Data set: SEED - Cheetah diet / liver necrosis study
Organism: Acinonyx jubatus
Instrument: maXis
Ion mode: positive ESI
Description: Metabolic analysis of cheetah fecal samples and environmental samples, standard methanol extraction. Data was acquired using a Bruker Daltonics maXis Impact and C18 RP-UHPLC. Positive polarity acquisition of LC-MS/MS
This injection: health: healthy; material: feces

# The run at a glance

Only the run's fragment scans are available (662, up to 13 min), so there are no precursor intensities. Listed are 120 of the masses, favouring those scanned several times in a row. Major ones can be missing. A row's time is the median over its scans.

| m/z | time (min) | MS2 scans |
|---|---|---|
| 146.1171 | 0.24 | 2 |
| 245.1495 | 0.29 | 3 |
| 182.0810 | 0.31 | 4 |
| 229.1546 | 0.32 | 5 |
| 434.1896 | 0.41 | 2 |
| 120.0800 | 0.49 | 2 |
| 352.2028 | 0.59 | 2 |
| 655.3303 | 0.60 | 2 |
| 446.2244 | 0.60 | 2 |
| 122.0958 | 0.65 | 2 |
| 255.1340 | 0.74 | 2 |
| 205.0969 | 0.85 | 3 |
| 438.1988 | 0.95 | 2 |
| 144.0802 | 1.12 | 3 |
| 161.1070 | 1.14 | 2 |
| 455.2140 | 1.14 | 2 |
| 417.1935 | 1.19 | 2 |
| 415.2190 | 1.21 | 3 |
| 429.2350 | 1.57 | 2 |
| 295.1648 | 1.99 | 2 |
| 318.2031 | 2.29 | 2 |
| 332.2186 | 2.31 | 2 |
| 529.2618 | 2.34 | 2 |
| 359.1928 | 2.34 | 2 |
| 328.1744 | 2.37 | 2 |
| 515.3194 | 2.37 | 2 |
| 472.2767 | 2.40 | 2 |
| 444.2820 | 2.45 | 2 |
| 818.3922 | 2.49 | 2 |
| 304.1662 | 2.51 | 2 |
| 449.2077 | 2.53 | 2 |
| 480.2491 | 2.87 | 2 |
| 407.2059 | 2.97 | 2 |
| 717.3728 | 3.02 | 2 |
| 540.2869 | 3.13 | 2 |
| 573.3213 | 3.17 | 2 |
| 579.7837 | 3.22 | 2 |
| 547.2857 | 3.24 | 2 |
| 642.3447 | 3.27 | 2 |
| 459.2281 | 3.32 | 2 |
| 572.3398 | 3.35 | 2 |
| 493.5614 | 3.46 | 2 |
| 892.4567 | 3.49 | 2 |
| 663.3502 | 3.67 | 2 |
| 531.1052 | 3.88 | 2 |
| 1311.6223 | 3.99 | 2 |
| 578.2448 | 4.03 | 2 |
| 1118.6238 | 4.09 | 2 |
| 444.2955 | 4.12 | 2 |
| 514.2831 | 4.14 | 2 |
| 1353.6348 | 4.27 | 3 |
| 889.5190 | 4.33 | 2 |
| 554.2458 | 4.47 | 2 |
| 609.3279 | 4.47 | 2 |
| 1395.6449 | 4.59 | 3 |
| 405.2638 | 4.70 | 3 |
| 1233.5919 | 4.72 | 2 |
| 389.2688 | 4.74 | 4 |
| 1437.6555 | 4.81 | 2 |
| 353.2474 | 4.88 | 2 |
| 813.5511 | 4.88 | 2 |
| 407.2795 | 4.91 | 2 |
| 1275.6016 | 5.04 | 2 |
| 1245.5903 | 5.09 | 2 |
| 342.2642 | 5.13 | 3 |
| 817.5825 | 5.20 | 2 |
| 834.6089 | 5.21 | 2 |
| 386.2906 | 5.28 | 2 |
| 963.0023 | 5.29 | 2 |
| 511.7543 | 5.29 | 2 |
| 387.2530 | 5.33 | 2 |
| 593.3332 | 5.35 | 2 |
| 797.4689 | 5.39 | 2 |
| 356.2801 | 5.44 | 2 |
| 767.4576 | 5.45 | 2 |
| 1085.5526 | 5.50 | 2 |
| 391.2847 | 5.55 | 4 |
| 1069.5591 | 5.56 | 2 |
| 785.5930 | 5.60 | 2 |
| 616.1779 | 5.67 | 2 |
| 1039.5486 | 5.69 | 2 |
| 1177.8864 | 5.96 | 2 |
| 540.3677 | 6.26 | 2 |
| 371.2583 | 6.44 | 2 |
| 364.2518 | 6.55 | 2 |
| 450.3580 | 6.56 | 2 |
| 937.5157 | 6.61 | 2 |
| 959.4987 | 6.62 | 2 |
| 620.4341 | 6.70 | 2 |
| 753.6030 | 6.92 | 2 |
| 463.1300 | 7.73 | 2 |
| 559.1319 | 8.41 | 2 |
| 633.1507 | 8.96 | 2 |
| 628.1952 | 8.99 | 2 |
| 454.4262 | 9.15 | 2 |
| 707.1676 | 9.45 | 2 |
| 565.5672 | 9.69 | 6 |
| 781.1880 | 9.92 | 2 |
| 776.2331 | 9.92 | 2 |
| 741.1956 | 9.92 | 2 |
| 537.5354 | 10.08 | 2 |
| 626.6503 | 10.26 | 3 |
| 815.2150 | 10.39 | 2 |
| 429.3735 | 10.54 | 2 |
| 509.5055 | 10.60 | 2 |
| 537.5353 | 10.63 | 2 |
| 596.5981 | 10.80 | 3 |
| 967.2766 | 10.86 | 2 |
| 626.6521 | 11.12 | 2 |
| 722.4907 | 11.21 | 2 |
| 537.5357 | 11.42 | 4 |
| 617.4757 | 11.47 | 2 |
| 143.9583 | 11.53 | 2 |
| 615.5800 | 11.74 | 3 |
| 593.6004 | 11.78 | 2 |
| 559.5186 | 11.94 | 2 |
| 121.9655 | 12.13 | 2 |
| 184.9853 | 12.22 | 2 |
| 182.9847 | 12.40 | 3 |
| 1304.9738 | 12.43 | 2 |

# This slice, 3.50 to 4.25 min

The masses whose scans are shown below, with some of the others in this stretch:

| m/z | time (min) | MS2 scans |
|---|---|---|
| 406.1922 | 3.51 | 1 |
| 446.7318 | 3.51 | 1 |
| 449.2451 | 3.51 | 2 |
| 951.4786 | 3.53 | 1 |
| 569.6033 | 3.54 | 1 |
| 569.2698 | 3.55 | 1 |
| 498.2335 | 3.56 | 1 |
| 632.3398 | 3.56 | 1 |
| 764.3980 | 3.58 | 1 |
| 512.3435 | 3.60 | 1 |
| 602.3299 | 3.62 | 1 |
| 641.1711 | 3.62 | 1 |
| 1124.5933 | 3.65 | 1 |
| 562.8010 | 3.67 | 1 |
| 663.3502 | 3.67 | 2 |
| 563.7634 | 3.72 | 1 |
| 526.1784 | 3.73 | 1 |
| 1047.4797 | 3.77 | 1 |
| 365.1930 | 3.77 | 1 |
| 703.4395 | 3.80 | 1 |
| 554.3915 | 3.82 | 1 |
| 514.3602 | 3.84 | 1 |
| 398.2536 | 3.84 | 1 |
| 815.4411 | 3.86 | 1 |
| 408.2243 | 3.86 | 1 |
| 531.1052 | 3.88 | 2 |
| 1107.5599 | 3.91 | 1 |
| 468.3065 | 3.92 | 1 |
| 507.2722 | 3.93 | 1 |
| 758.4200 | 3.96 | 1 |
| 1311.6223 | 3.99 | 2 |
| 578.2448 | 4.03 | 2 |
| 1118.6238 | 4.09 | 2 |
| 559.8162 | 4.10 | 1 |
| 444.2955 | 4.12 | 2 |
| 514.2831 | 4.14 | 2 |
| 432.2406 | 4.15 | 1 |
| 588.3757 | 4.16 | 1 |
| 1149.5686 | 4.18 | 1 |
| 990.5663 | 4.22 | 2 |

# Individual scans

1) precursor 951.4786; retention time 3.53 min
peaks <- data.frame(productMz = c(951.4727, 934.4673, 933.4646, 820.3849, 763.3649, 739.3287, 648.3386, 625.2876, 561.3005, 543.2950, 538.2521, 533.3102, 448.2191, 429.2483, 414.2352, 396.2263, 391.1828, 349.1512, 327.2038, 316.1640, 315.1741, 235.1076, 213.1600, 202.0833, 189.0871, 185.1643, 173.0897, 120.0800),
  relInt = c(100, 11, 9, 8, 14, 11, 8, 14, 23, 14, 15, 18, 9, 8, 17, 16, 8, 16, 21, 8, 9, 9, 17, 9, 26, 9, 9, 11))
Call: Mass differences fit H2O to 933.4646. By mass alone: 120.0800 C8H10N+. Often a marker: 120.0800 (phenylalanine immonium); isomers are possible. No formula scored well. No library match.

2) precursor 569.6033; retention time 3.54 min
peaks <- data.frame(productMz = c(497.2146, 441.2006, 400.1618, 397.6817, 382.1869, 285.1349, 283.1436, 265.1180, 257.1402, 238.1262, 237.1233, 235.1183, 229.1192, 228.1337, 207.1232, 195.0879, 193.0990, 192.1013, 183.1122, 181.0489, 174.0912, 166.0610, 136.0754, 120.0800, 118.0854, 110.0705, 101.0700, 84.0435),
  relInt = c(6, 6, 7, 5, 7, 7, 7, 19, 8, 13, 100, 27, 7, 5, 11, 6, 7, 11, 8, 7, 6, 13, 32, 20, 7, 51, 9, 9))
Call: By mass alone: 136.0754 C8H10NO+, 120.0800 C8H10N+, 118.0854 C5H12NO2+, 110.0705 C5H8N3+, 101.0700 C4H9N2O+, 84.0435 C4H6NO+. Often a marker: 136.0754 (tyrosine immonium), 120.0800 (phenylalanine immonium), 110.0705 (histidine immonium); isomers are possible. No formula scored well. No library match.

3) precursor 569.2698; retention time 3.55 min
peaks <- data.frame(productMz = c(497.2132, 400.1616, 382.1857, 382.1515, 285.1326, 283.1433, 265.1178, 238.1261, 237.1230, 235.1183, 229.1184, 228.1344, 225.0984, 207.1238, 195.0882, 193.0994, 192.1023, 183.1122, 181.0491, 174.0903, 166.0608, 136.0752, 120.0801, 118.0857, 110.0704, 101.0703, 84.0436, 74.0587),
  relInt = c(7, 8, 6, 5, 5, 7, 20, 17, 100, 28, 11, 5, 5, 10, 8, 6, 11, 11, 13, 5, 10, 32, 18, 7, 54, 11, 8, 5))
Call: By mass alone: 136.0752 C8H10NO+, 120.0801 C8H10N+, 118.0857 C5H12NO2+, 110.0704 C5H8N3+, 101.0703 C4H9N2O+, 84.0436 C4H6NO+. Often a marker: 136.0752 (tyrosine immonium), 120.0801 (phenylalanine immonium), 110.0704 (histidine immonium); isomers are possible. No formula scored well. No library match.

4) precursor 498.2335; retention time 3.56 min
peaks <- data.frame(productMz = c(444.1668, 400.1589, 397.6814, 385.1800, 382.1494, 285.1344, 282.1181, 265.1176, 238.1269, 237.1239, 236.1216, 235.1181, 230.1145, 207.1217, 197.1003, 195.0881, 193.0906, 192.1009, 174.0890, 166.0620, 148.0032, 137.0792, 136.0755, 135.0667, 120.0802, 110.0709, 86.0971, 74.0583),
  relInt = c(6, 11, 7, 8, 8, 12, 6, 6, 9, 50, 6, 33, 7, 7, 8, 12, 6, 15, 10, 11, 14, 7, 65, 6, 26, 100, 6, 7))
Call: By mass alone: 136.0755 C8H10NO+, 120.0802 C8H10N+, 110.0709 C5H8N3+. Often a marker: 136.0755 (tyrosine immonium), 120.0802 (phenylalanine immonium), 110.0709 (histidine immonium); isomers are possible. No formula scored well. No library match.

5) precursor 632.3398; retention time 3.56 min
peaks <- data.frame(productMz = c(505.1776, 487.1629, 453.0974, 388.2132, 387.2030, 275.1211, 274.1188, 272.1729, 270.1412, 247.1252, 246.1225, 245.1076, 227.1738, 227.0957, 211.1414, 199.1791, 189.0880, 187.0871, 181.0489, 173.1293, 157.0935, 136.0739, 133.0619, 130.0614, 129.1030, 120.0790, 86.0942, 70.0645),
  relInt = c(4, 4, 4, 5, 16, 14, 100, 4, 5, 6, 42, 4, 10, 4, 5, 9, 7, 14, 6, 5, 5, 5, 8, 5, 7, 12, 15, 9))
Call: Tentatively CCC(C)C(NC(=O)C(CC(C)C)NC(=O)C(Cc1c[nH]c2ccccc12)NC(=O)C(N)CO)C(=O)NC(CC(N)=O)C(=O)O or a related isomer (C30H45N7O8, [M+H]+). (p = 0.52).
Peak formulas, by exact mass: 70.0645 C4H8N+; 130.0614 C4H8N3O2+; 181.0489 C9H9O4+; 189.0880 C8H9N6+; 199.1791 C11H23N2O+; 246.1225 C13H16N3O2+; 388.2132 C11H30N7O8+
Structure candidates for C30H45N7O8 [M+H]+, most likely first: CCC(C)C(NC(=O)C(CC(C)C)NC(=O)C(Cc1c[nH]c2ccccc12)NC(=O)C(N)CO)C(=O)NC(CC(N)=O)C(=O)O 0.13; CC(C)CC(NC(=O)C(CC(C)C)NC(=O)C(Cc1c[nH]c2ccccc12)NC(=O)C(N)CO)C(=O)NC(CC(N)=O)C(=O)O (in silico) 0.04; something else 0.83

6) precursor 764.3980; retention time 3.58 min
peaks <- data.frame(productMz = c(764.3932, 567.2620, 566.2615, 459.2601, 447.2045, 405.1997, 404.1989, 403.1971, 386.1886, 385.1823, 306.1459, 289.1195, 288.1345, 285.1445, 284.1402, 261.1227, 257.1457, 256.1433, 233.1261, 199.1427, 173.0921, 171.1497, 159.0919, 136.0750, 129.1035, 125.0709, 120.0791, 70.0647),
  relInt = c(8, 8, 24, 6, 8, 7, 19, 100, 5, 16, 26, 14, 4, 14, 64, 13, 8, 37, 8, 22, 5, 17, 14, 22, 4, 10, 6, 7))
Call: Likely CC(C)C(N)C(=O)NC(C(=O)NC(Cc1ccc(O)cc1)C(=O)N1CCCC1C(=O)NC(Cc1c[nH]c2ccccc12)C(=O)NC(C(=O)O)C(C)O)C(C)C or a close isomer (C39H53N7O9, [M+H]+). (p = 0.72). Likely class: Polypeptides.
Peak formulas, by exact mass: 70.0647 C4H8N+; 125.0709 C6H9N2O+; 136.0750 C8H10NO+; 159.0919 C10H11N2+; 173.0921 C7H13N2O3+; 199.1427 C10H19N2O2+; 256.1433 C15H18N3O+; 261.1227 C14H17N2O3+; 284.1402 C18H20O3+•; 289.1195 C16H13N6+; 306.1459 C16H16N7+; 385.1823 C15H25N6O6+; 403.1971 C20H27N4O5+; 764.3932 C39H54N7O9+ precursor

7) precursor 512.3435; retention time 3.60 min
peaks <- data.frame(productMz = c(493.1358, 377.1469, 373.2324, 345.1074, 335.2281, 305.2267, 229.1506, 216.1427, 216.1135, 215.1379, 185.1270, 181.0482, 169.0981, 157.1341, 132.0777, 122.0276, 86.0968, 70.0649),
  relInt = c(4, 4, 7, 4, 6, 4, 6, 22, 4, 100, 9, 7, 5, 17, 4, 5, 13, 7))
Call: Likely formula C25H45N5O6 ([M+H]+, ion C25H46N5O6+). (p = 0.90). Likely class: Polypeptides.
Peak formulas, by exact mass: 70.0649 C4H8N+; 86.0968 C5H12N+; 181.0482 C9H9O4+; 185.1270 C9H17N2O2+; 215.1379 C10H19N2O3+; 335.2281 C14H31N4O5+ loss of C11H15NO; 373.2324 C18H33N2O6+ loss of C7H13N3

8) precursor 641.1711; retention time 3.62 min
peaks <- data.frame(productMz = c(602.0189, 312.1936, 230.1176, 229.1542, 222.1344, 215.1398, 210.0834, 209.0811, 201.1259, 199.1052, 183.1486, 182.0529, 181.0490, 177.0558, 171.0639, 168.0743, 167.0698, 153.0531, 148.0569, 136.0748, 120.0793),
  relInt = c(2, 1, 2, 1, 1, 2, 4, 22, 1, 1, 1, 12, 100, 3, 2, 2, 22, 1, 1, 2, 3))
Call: Best ion formula, uncertain: C28H33O17+. Another ion of the same compound would help confirm this. (p = 0.70).
Peak formulas, by exact mass: 167.0698 C9H11O3+; 181.0490 C9H9O4+; 209.0811 C11H13O4+

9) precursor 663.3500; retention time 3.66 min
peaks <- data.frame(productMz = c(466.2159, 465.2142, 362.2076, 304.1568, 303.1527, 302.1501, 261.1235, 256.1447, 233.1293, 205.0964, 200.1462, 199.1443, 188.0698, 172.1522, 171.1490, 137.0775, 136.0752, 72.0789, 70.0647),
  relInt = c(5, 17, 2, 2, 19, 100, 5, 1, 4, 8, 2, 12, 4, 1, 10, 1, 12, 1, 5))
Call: Likely Tynorphin, CC(C)C(N)C(=O)NC(C(=O)NC(Cc1ccc(O)cc1)C(=O)N1CCCC1C(=O)NC(Cc1c[nH]c2ccccc12)C(=O)O)C(C)C or a close isomer (C35H46N6O7, [M+H]+). (p = 0.76). Likely class: Polypeptides.
Peak formulas, by exact mass: 70.0647 C4H8N+; 136.0752 C8H10NO+; 171.1490 C9H19N2O+; 199.1443 C10H19N2O2+; 205.0964 C11H13N2O2+; 261.1235 C14H17N2O3+; 465.2142 C27H31NO6+•

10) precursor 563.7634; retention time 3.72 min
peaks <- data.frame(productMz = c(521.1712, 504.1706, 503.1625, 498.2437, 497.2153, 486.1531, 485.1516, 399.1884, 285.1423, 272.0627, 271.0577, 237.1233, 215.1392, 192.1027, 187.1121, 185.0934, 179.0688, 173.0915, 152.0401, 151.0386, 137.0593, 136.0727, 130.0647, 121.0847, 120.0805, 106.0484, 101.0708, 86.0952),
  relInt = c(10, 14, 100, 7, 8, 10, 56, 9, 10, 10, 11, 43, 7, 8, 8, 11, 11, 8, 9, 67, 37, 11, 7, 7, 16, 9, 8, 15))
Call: By mass alone: 173.0915 C7H13N2O3+, 130.0647 C9H8N+, 120.0805 C8H10N+, 101.0708 C4H9N2O+. Often a marker: 120.0805 (phenylalanine immonium); isomers are possible. No formula scored well. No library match.

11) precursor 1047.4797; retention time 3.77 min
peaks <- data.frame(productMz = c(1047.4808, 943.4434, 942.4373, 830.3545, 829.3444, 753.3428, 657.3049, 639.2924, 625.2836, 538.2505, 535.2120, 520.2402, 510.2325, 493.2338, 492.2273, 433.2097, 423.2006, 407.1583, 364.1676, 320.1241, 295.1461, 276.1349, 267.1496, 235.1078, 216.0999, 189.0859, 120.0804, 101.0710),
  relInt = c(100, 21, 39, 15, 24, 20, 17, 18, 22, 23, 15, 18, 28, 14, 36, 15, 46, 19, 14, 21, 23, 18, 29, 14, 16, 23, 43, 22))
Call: By mass alone: 120.0804 C8H10N+, 101.0710 C4H9N2O+. Often a marker: 120.0804 (phenylalanine immonium); isomers are possible. No formula scored well. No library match.

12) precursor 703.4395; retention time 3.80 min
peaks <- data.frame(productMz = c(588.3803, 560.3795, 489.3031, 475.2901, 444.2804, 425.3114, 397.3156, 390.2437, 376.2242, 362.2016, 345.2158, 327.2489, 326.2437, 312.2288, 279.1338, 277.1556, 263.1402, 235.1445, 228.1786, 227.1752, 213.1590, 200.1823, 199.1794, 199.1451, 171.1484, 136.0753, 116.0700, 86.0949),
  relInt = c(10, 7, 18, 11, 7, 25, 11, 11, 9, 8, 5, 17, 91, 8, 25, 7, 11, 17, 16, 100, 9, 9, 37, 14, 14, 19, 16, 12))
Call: Likely formula C36H58N6O8 ([M+H]+, ion C36H59N6O8+). (p = 0.86).
Peak formulas, by exact mass: 116.0700 C5H10NO2+; 136.0753 C8H10NO+; 171.1484 C9H19N2O+; 199.1794 C11H23N2O+; 213.1590 C11H21N2O2+; 227.1752 C12H23N2O2+; 263.1402 C17H17N3+•; 326.2437 C17H32N3O3+; 345.2158 C20H29N2O3+; 362.2016 C14H28N5O6+; 397.3156 C21H41N4O3+; 425.3114 C22H41N4O4+; 444.2804 C20H38N5O6+; 475.2901 C25H39N4O5+; 560.3795 C30H50N5O5+ loss of C6H9NO3; 588.3803 C27H52N6O8+•
Structure candidates for C36H58N6O8 [M+H]+, most likely first: CC(C)CC(N)C(=O)NC(CC(C)C)C(=O)NC(C(=O)NC(C(=O)NC(Cc1ccc(O)cc1)C(=O)N1CCCC1C(=O)O)C(C)C)C(C)C (in silico) 0.14; something else 0.86

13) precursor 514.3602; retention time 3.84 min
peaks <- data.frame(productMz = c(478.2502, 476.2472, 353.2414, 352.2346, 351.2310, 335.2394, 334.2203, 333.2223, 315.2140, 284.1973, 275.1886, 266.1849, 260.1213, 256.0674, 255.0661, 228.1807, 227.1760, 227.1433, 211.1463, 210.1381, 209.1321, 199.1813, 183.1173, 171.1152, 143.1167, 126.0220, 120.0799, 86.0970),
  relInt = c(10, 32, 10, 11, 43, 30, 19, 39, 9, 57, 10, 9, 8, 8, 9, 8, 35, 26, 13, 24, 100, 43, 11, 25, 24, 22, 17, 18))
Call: Best ion formula, uncertain: C25H48N5O6+. (p = 0.52).
Peak formulas, by exact mass: 86.0970 C5H12N+; 120.0799 C8H10N+; 143.1167 C7H15N2O+; 209.1321 C16H17+; 227.1433 C16H19O+; 256.0674 C8H10N5O5+; 266.1849 C14H24N3O2+; 353.2414 C19H33N2O4+ loss of C6H15N3O2

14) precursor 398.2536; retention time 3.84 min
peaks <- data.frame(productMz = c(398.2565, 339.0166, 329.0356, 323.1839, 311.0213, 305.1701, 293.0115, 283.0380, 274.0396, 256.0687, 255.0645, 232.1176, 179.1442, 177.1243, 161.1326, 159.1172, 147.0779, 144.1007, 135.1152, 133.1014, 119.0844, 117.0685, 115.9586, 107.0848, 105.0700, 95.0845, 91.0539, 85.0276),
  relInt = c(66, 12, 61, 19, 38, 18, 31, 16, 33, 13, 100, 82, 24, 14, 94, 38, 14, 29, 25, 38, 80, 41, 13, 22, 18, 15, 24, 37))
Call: By mass alone: 161.1326 C12H17+, 133.1014 C10H13+, 107.0848 C8H11+, 105.0700 C8H9+, 91.0539 C7H7+, 85.0276 C4H5O2+. Often a marker: 91.0539 (benzyl or tropylium); isomers are possible. No formula scored well. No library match.

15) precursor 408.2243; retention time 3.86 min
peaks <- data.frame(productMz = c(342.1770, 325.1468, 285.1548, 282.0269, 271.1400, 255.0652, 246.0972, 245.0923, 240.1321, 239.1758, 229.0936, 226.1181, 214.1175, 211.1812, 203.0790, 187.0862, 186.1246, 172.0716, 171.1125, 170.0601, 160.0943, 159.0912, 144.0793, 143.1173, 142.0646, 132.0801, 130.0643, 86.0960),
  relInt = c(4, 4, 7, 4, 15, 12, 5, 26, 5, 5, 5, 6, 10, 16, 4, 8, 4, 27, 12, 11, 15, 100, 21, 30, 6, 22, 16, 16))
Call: By mass alone: 171.1125 C8H15N2O2+, 159.0912 C10H11N2+, 143.1173 C7H15N2O+, 142.0646 C10H8N+, 132.0801 C9H10N+, 130.0643 C9H8N+, 86.0960 C5H12N+. Often a marker: 159.0912 (tryptophan immonium), 130.0643 (indole methylene), 86.0960 (leucine or isoleucine immonium); isomers are possible. Tentative formulas, best first: C19H30N5O5+, score 0.11. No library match.

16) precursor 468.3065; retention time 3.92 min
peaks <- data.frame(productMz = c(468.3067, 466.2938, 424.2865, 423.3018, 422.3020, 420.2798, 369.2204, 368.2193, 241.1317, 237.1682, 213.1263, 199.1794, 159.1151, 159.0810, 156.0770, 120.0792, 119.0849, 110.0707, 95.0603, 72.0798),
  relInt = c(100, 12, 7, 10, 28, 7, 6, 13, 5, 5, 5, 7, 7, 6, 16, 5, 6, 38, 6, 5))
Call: Likely formula C24H41N3O6 ([M+H]+, ion C24H42N3O6+). (p = 0.73). Likely class: Carboxylic acids and derivatives.
Peak formulas, by exact mass: 72.0798 C4H10N+; 95.0603 C5H7N2+; 110.0707 C5H8N3+; 119.0849 C9H11+; 156.0770 C6H10N3O2+; 199.1794 C11H23N2O+; 213.1263 C15H17O+; 237.1682 C11H25O5+; 368.2193 C23H30NO3+; 468.3067 C24H42N3O6+ precursor
Structure candidates for C24H41N3O6 [M+H]+, most likely first: CCCCCCCCC1OOC(CCCCCCCC(=O)NC(Cc2cnc[nH]2)C(=O)O)O1 (in silico) 0.17; something else 0.83

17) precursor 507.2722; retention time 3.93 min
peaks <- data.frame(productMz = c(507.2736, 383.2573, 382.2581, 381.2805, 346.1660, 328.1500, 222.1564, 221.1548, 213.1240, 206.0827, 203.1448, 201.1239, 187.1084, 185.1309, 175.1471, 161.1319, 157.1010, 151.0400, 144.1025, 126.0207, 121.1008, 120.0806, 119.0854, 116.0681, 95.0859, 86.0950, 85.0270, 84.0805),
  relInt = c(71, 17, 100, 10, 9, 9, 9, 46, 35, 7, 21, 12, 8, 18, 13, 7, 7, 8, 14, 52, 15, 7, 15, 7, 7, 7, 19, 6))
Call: Best ion formula, uncertain: C23H43N2O8S+. (p = 0.51).
Peak formulas, by exact mass: 84.0805 C5H10N+; 95.0859 C7H11+; 119.0854 C9H11+; 120.0806 C8H10N+; 121.1008 C9H13+; 157.1010 C12H13+; 161.1319 C12H17+; 175.1471 C13H19+; 185.1309 C14H17+; 203.1448 C11H23OS+; 346.1660 C16H28NO5S+ loss of C7H15NO3; 382.2581 C21H36NO5+ loss of C2H7NO3S; 383.2573 C17H39N2O5S+ loss of C6H4O3; 507.2736 C23H43N2O8S+ precursor

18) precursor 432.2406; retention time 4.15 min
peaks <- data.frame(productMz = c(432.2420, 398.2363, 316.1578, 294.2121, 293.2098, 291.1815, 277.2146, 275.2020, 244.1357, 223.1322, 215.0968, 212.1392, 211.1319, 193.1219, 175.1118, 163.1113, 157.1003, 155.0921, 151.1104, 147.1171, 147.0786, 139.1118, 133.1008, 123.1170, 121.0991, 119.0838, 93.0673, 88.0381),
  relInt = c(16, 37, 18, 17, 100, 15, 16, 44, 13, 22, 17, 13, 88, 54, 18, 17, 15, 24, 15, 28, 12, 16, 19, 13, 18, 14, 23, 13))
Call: Best ion formula, uncertain: C21H38NO6S+. (p = 0.65).
Peak formulas, by exact mass: 88.0381 C3H6NO2+; 123.1170 C9H15+; 133.1008 C10H13+; 139.1118 C9H15O+; 147.1171 C11H15+; 151.1104 C10H15O+; 157.1003 C12H13+; 163.1113 C11H15O+; 175.1118 C12H15O+; 193.1219 C12H17O2+; 211.1319 C12H19O3+; 223.1322 C13H19O3+; 244.1357 C12H22NO2S+ loss of C9H16O4; 275.2020 C15H31O2S+ loss of C6H7NO4; 277.2146 C18H29O2+ loss of C3H9NO4S; 293.2098 C18H29O3+ loss of C3H9NO3S; 316.1578 C15H26NO4S+ loss of C6H12O2; 432.2420 C21H38NO6S+ precursor

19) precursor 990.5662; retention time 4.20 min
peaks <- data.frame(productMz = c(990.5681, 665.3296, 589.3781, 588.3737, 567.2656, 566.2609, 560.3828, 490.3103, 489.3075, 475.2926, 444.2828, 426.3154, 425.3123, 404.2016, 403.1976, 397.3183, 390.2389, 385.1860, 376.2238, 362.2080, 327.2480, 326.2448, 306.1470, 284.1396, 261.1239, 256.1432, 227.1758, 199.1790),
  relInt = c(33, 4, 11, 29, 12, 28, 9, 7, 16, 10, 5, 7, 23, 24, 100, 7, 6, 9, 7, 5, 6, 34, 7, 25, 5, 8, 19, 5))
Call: Best ion formula, uncertain: C51H76N9O11+. (p = 0.67).
Peak formulas, by exact mass: 199.1790 C11H23N2O+; 256.1432 C15H18N3O+; 990.5681 C51H76N9O11+ precursor

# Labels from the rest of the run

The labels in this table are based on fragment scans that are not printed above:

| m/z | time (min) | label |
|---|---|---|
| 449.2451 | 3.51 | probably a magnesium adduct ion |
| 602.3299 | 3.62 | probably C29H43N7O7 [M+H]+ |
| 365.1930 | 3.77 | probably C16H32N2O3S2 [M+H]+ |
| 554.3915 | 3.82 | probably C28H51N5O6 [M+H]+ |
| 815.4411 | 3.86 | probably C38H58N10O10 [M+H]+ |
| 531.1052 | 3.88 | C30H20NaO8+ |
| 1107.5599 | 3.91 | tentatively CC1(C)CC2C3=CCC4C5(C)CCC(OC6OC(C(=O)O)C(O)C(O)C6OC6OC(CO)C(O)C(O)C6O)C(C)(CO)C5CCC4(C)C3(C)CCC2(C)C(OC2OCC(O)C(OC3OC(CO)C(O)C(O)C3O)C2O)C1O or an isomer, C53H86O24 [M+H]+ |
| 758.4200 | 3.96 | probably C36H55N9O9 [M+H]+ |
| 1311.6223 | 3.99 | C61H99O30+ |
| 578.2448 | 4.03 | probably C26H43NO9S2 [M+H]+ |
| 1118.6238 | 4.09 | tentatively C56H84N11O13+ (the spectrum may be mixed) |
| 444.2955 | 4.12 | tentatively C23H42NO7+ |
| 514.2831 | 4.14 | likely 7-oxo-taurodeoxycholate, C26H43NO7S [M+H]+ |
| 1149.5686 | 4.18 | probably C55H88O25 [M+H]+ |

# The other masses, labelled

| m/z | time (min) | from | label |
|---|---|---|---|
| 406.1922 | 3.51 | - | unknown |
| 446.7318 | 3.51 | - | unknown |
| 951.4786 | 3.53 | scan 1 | unknown |
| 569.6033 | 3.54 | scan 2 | unknown |
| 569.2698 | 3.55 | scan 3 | unknown |
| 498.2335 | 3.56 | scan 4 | unknown |
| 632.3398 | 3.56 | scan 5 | tentatively CCC(C)C(NC(=O)C(CC(C)C)NC(=O)C(Cc1c[nH]c2ccccc12)NC(=O)C(N)CO)C(=O)NC(CC(N)=O)C(=O)O or an isomer, C30H45N7O8 [M+H]+ |
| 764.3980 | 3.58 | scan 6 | likely CC(C)C(N)C(=O)NC(C(=O)NC(Cc1ccc(O)cc1)C(=O)N1CCCC1C(=O)NC(Cc1c[nH]c2ccccc12)C(=O)NC(C(=O)O)C(C)O)C(C)C or an isomer, C39H53N7O9 [M+H]+ |
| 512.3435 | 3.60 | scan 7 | probably C25H45N5O6 [M+H]+ |
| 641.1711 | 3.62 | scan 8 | tentatively C28H33O17+ |
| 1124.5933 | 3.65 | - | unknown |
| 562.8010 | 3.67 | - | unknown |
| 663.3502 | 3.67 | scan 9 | likely Tynorphin or an isomer, C35H46N6O7 [M+H]+ |
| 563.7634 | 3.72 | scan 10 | unknown |
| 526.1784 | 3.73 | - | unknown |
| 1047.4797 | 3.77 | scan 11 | unknown |
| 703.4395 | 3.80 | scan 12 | probably C36H58N6O8 [M+H]+ |
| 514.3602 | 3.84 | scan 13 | tentatively C25H48N5O6+ |
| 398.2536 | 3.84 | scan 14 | unknown |
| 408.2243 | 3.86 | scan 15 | unknown |
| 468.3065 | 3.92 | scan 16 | probably C24H41N3O6 [M+H]+ |
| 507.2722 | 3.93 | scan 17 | tentatively C23H43N2O8S+ |
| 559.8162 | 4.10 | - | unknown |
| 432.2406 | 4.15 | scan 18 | tentatively C21H38NO6S+ |
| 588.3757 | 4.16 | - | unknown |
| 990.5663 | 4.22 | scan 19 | tentatively C51H76N9O11+ |